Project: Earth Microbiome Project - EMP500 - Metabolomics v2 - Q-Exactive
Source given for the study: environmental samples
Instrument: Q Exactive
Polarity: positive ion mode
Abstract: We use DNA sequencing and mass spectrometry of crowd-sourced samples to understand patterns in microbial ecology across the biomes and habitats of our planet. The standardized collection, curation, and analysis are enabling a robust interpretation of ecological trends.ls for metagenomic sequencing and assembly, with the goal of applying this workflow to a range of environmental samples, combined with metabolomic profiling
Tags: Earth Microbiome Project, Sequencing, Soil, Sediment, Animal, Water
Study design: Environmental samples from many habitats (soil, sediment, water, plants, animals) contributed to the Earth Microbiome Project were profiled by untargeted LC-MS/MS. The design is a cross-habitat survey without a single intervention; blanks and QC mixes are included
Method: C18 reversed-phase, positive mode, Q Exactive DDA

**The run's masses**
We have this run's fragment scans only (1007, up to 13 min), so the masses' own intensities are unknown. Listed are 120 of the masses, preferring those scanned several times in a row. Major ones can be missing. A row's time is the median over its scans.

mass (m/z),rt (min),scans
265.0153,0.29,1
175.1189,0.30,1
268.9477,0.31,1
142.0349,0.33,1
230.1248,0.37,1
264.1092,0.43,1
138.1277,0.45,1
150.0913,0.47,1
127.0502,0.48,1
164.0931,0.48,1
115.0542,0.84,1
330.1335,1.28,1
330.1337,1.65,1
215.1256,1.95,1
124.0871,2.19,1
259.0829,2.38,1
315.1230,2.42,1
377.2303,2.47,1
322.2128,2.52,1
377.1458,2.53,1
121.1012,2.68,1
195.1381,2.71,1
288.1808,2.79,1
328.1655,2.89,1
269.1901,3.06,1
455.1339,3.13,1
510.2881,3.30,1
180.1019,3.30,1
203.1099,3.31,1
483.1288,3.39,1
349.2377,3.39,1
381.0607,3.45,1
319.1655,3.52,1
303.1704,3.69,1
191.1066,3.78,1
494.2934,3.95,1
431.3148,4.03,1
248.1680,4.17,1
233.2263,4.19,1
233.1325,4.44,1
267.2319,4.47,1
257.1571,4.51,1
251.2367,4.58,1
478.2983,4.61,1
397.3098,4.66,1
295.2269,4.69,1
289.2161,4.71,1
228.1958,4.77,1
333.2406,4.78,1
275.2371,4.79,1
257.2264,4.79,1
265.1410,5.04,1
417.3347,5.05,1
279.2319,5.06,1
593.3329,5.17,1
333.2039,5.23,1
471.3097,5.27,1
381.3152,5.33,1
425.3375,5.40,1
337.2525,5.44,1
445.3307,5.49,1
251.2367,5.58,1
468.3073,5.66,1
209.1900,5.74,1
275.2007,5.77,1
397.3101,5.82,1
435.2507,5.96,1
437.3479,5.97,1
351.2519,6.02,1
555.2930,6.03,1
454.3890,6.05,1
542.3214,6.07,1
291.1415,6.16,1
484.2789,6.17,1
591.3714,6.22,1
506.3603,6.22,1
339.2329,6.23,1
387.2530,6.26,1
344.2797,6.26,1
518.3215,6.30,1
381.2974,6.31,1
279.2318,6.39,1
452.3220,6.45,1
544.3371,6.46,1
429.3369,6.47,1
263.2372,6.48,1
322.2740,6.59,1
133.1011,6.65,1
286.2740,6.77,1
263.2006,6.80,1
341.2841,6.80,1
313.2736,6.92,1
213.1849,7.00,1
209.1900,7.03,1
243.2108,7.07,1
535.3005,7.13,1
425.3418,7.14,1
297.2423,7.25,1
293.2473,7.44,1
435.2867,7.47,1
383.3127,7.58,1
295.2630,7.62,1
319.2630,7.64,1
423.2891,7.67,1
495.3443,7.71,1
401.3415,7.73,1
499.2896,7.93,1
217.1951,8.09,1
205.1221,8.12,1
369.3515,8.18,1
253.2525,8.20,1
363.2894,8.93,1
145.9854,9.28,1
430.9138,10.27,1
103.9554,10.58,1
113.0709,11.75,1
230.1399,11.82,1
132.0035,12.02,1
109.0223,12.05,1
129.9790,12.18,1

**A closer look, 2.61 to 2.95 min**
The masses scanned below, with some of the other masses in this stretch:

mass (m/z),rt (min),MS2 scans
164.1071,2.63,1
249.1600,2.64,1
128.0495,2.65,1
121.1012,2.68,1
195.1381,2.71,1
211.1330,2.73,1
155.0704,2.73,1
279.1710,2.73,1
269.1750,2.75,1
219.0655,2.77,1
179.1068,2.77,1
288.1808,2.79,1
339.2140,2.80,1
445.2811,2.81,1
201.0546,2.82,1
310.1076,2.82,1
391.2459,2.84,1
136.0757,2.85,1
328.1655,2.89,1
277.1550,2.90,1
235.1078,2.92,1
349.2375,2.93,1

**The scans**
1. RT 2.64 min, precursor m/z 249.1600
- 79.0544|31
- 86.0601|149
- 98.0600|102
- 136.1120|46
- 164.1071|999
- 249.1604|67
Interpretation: Likely formula C14H20N2O2 ([M+H]+, ion C14H21N2O2+). Confidence 0.84.
Peak formulas, by exact mass:
- 86.0601 = C4H8NO+
- 98.0600 = C5H8NO+
- 136.1120 = C9H14N+
- 164.1071 = C10H14NO+
- 249.1604 = precursor

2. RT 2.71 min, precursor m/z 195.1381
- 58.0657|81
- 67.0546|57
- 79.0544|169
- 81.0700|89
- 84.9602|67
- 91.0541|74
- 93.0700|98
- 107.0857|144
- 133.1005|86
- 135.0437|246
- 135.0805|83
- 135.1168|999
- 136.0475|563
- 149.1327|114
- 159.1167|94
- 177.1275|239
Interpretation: Likely formula C12H18O2 ([M+H]+, ion C12H19O2+). Confidence 0.77.
Structure candidates, most likely first:
- C=C(C)C1CC=C(C)C(OC(C)=O)C1 as [M+H]+: 0.21
- cucurbic acid, CCC=CCC1C(O)CCC1CC(=O)O as [M+H-H2O]+: 0.04
- other: 0.75
Peak formulas, by exact mass:
- 67.0546 = C5H7+
- 79.0544 = C6H7+
- 81.0700 = C6H9+
- 91.0541 = C7H7+
- 93.0700 = C7H9+
- 107.0857 = C8H11+
- 133.1005 = C10H13+
- 135.0805 = C9H11O+
- 135.1168 = C10H15+
- 149.1327 = C11H17+
- 159.1167 = C12H15+
- 177.1275 = C12H17O+

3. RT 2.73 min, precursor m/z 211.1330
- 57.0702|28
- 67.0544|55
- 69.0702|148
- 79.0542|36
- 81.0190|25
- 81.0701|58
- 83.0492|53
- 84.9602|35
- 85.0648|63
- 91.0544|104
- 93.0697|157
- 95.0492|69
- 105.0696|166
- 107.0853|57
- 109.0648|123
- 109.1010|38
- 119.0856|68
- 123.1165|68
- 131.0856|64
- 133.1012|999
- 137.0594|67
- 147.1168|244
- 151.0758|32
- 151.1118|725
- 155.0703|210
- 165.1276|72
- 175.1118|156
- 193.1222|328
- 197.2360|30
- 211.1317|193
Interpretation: Jasmonic acid, C12H18O3, [M+H]+, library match (level 2). SMILES C(C)C=CCC1C(=O)CCC1CC(=O)O.
Peak formulas, by exact mass:
- 57.0702 = C4H9+
- 67.0544 = C5H7+
- 69.0702 = C5H9+
- 79.0542 = C6H7+
- 81.0701 = C6H9+
- 83.0492 = C5H7O+
- 85.0648 = C5H9O+
- 91.0544 = C7H7+
- 93.0697 = C7H9+
- 95.0492 = C6H7O+
- 105.0696 = C8H9+
- 107.0853 = C8H11+
- 109.0648 = C7H9O+
- 109.1010 = C8H13+
- 119.0856 = C9H11+
- 123.1165 = C9H15+
- 131.0856 = C10H11+
- 133.1012 = C10H13+
- 137.0594 = C8H9O2+
- 147.1168 = C11H15+
- 151.0758 = C9H11O2+
- 151.1118 = C10H15O+
- 155.0703 = C8H11O3+
- 165.1276 = C11H17O+
- 175.1118 = C12H15O+
- 193.1222 = C12H17O2+
- 211.1317 = precursor

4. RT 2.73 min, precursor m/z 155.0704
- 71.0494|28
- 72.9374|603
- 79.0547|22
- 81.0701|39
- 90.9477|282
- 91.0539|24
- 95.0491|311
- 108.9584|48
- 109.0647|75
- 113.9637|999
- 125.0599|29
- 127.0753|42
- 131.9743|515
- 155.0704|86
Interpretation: The ion is C8H11O3+. Possibly formed in the source. Much of the strong signal is not assigned to this ion.

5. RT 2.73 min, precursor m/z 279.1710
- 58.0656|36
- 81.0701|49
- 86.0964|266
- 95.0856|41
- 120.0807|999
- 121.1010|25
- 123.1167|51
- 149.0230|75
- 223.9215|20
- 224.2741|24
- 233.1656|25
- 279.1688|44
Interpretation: Tentatively H-Phe-Leu-OH, CC(C)CC(NC(=O)C(N)Cc1ccccc1)C(=O)O or a related isomer (C15H22N2O3, [M+H]+). Confidence 0.53. Likely class: Carboxylic acids and derivatives.
Peak formulas, by exact mass:
- 81.0701 = C6H9+
- 86.0964 = C5H12N+
- 95.0856 = C7H11+
- 120.0807 = C8H10N+
- 123.1167 = C9H15+
- 149.0230 = C8H5O3+
- 279.1688 = precursor

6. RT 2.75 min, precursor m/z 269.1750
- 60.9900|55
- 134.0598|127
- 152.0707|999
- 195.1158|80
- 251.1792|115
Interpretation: The ion is C15H25O4+. A better scan would help confirm this. Much of the strong signal is not assigned to this ion.

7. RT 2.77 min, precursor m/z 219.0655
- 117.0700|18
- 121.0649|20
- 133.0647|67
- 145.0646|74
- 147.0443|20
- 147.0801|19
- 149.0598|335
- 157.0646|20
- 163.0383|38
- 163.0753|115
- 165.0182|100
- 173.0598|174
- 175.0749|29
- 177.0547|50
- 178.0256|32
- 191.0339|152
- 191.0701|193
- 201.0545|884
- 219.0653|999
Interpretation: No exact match. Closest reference: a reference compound, Cc1oc(=O)c2c(O)cc(O)c(C=O)c2c1C ([M+H]+ 235.0601), shifted by -15.9949 (-O). So [M+H]+ of C12H10O4. Reads as one oxygen fewer (a deoxy form). The scaffold is a hypothesis.
Peak formulas, by exact mass:
- 117.0700 = C9H9+
- 121.0649 = C8H9O+
- 133.0647 = C9H9O+
- 145.0646 = C10H9O+
- 147.0443 = C9H7O2+
- 147.0801 = C10H11O+
- 149.0598 = C9H9O2+
- 157.0646 = C11H9O+
- 163.0383 = C9H7O3+
- 163.0753 = C10H11O2+
- 173.0598 = C11H9O2+
- 175.0749 = C11H11O2+
- 177.0547 = C10H9O3+
- 191.0339 = C10H7O4+
- 191.0701 = C11H11O3+
- 201.0545 = C12H9O3+
- 219.0653 = precursor

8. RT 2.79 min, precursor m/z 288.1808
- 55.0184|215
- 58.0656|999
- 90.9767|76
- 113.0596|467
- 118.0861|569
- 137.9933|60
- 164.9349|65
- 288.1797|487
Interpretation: Ion formula probably C14H26NO5+. Confidence 0.68.
Peak formulas, by exact mass:
- 55.0184 = C3H3O+
- 58.0656 = C3H8N+
- 113.0596 = C6H9O2+
- 118.0861 = C5H12NO2+
- 288.1797 = precursor

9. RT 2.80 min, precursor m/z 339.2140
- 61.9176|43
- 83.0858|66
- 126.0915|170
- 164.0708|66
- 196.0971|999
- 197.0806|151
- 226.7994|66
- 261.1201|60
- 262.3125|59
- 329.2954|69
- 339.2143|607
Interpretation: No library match. Formula: undetermined. By mass alone: 126.0915 C7H12NO+, 83.0858 C6H11+.

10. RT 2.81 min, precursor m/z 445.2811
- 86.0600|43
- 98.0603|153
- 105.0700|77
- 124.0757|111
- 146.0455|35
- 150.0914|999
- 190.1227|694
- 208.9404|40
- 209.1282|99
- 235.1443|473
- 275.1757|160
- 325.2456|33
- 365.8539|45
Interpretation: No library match. Formula candidates: C24H37N4O4+ 0.64. Top candidate: [M+H]+ of C24H36N4O4. If C24H37N4O4+: assigned ions: 275.1757 C16H23N2O2+, 235.1443 C13H19N2O2+, 209.1282 C11H17N2O2+, 190.1227 C12H16NO+, 150.0914 C9H12NO+, 124.0757 C7H10NO+, 105.0700 C8H9+, 98.0603 C5H8NO+, 86.0600 C4H8NO+.

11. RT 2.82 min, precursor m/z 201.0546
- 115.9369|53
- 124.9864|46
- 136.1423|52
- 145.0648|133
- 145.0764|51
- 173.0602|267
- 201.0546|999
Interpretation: Likely formula C12H8O3 ([M+H]+, ion C12H9O3+). Confidence 0.95.
Structure candidates, most likely first:
- Acifran, CC1(c2ccccc2)OC(C(=O)O)=CC1=O as [M+H-H2O]+: 0.11
- COc1ccc2c3c(cccc13)OC2=O as [M+H]+: 0.03
- other: 0.86
Peak formulas, by exact mass:
- 145.0648 = C10H9O+
- 173.0602 = C11H9O2+
- 201.0546 = precursor

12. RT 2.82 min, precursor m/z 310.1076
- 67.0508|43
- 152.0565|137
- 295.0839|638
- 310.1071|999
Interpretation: Ion formula probably C18H16NO4+. Confidence 0.64.
Peak formulas, by exact mass:
- 295.0839 = C17H13NO4+•
- 310.1071 = precursor

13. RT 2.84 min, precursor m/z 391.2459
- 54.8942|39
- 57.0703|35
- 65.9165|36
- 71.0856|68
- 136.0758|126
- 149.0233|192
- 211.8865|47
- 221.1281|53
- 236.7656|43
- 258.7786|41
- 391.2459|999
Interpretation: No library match. Formula: undetermined. By mass alone: 136.0758 C8H10NO+, 71.0856 C5H11+, 57.0703 C4H9+. Commonly read as 136.0758 (tyrosine immonium), though other structures fit.

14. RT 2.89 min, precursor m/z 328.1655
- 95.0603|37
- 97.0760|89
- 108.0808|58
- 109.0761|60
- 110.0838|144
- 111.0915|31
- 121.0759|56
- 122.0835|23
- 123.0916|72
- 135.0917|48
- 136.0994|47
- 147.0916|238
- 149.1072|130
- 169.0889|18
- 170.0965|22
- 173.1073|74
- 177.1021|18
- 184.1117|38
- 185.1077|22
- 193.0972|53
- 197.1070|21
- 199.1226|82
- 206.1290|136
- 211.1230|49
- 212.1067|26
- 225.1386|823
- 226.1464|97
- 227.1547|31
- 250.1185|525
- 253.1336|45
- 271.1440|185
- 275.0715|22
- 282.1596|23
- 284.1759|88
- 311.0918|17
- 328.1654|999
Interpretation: Likely formula C18H21N3O3 ([M+H]+, ion C18H22N3O3+). Confidence 0.72.
Peak formulas, by exact mass:
- 95.0603 = C5H7N2+
- 97.0760 = C5H9N2+
- 108.0808 = C7H10N+
- 109.0761 = C6H9N2+
- 121.0759 = C7H9N2+
- 123.0916 = C7H11N2+
- 135.0917 = C8H11N2+
- 147.0916 = C9H11N2+
- 149.1072 = C9H13N2+
- 173.1073 = C11H13N2+
- 184.1117 = C13H14N+
- 193.0972 = C10H13N2O2+
- 199.1226 = C13H15N2+
- 206.1290 = C11H16N3O+
- 211.1230 = C14H15N2+
- 225.1386 = C15H17N2+
- 226.1464 = C15H18N2+•
- 250.1185 = C12H16N3O3+
- 253.1336 = C16H17N2O+
- 271.1440 = C16H19N2O2+
- 284.1759 = C17H22N3O+
- 328.1654 = precursor

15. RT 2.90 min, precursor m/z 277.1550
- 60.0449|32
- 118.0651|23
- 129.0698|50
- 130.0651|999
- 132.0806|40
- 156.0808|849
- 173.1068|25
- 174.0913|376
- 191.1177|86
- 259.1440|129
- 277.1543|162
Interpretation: Ion formula probably C15H21N2O3+. Confidence 0.88.
Peak formulas, by exact mass:
- 129.0698 = C10H9+
- 130.0651 = C9H8N+
- 132.0806 = C9H10N+
- 156.0808 = C11H10N+
- 174.0913 = C11H12NO+
- 191.1177 = C11H15N2O+
- 259.1440 = C15H19N2O2+
- 277.1543 = precursor

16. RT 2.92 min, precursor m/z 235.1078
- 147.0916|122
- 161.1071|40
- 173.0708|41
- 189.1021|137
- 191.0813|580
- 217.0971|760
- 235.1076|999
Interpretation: Tentatively 4-(2-hydroxyethyl)-6,7-dimethyl-1H-quinoxaline-2,3-dione, Cc1cc2[nH]c(=O)c(=O)n(CCO)c2cc1C (C12H14N2O3, [M+H]+). Confidence 0.56.
Structure candidates for C12H14N2O3 [M+H]+, most likely first:
- 4-(2-hydroxyethyl)-6,7-dimethyl-1H-quinoxaline-2,3-dione, Cc1cc2[nH]c(=O)c(=O)n(CCO)c2cc1C: 0.56
- other: 0.44
Peak formulas, by exact mass:
- 147.0916 = C9H11N2+
- 161.1071 = C10H13N2+
- 173.0708 = C10H9N2O+
- 189.1021 = C11H13N2O+
- 191.0813 = C10H11N2O2+
- 217.0971 = C12H13N2O2+
- 235.1076 = precursor

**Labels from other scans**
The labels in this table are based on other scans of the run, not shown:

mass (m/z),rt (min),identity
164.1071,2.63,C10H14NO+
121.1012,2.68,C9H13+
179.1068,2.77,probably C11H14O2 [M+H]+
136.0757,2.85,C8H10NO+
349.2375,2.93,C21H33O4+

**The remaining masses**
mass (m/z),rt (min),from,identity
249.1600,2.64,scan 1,probably C14H20N2O2 [M+H]+
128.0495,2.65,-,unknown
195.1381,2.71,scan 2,probably C12H18O2 [M+H]+
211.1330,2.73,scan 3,"putatively Jasmonic acid, C12H18O3 [M+H]+"
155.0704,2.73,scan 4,probably C8H11O3+ (the spectrum may be mixed)
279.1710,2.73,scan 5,"tentatively H-Phe-Leu-OH or an isomer, C15H22N2O3 [M+H]+"
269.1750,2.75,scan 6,probably C15H25O4+ (the spectrum may be mixed)
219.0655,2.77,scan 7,probably C12H10O4 [M+H]+
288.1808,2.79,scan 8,tentatively C14H26NO5+
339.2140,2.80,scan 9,unknown
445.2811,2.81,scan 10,unknown
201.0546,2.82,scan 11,probably C12H8O3 [M+H]+
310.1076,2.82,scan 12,tentatively C18H16NO4+
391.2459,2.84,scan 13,unknown
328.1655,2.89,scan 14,probably C18H21N3O3 [M+H]+
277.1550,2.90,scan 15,tentatively C15H21N2O3+
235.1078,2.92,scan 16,"tentatively 4-(2-hydroxyethyl)-6,7-dimethyl-1H-quinoxaline-2,3-dione, C12H14N2O3 [M+H]+"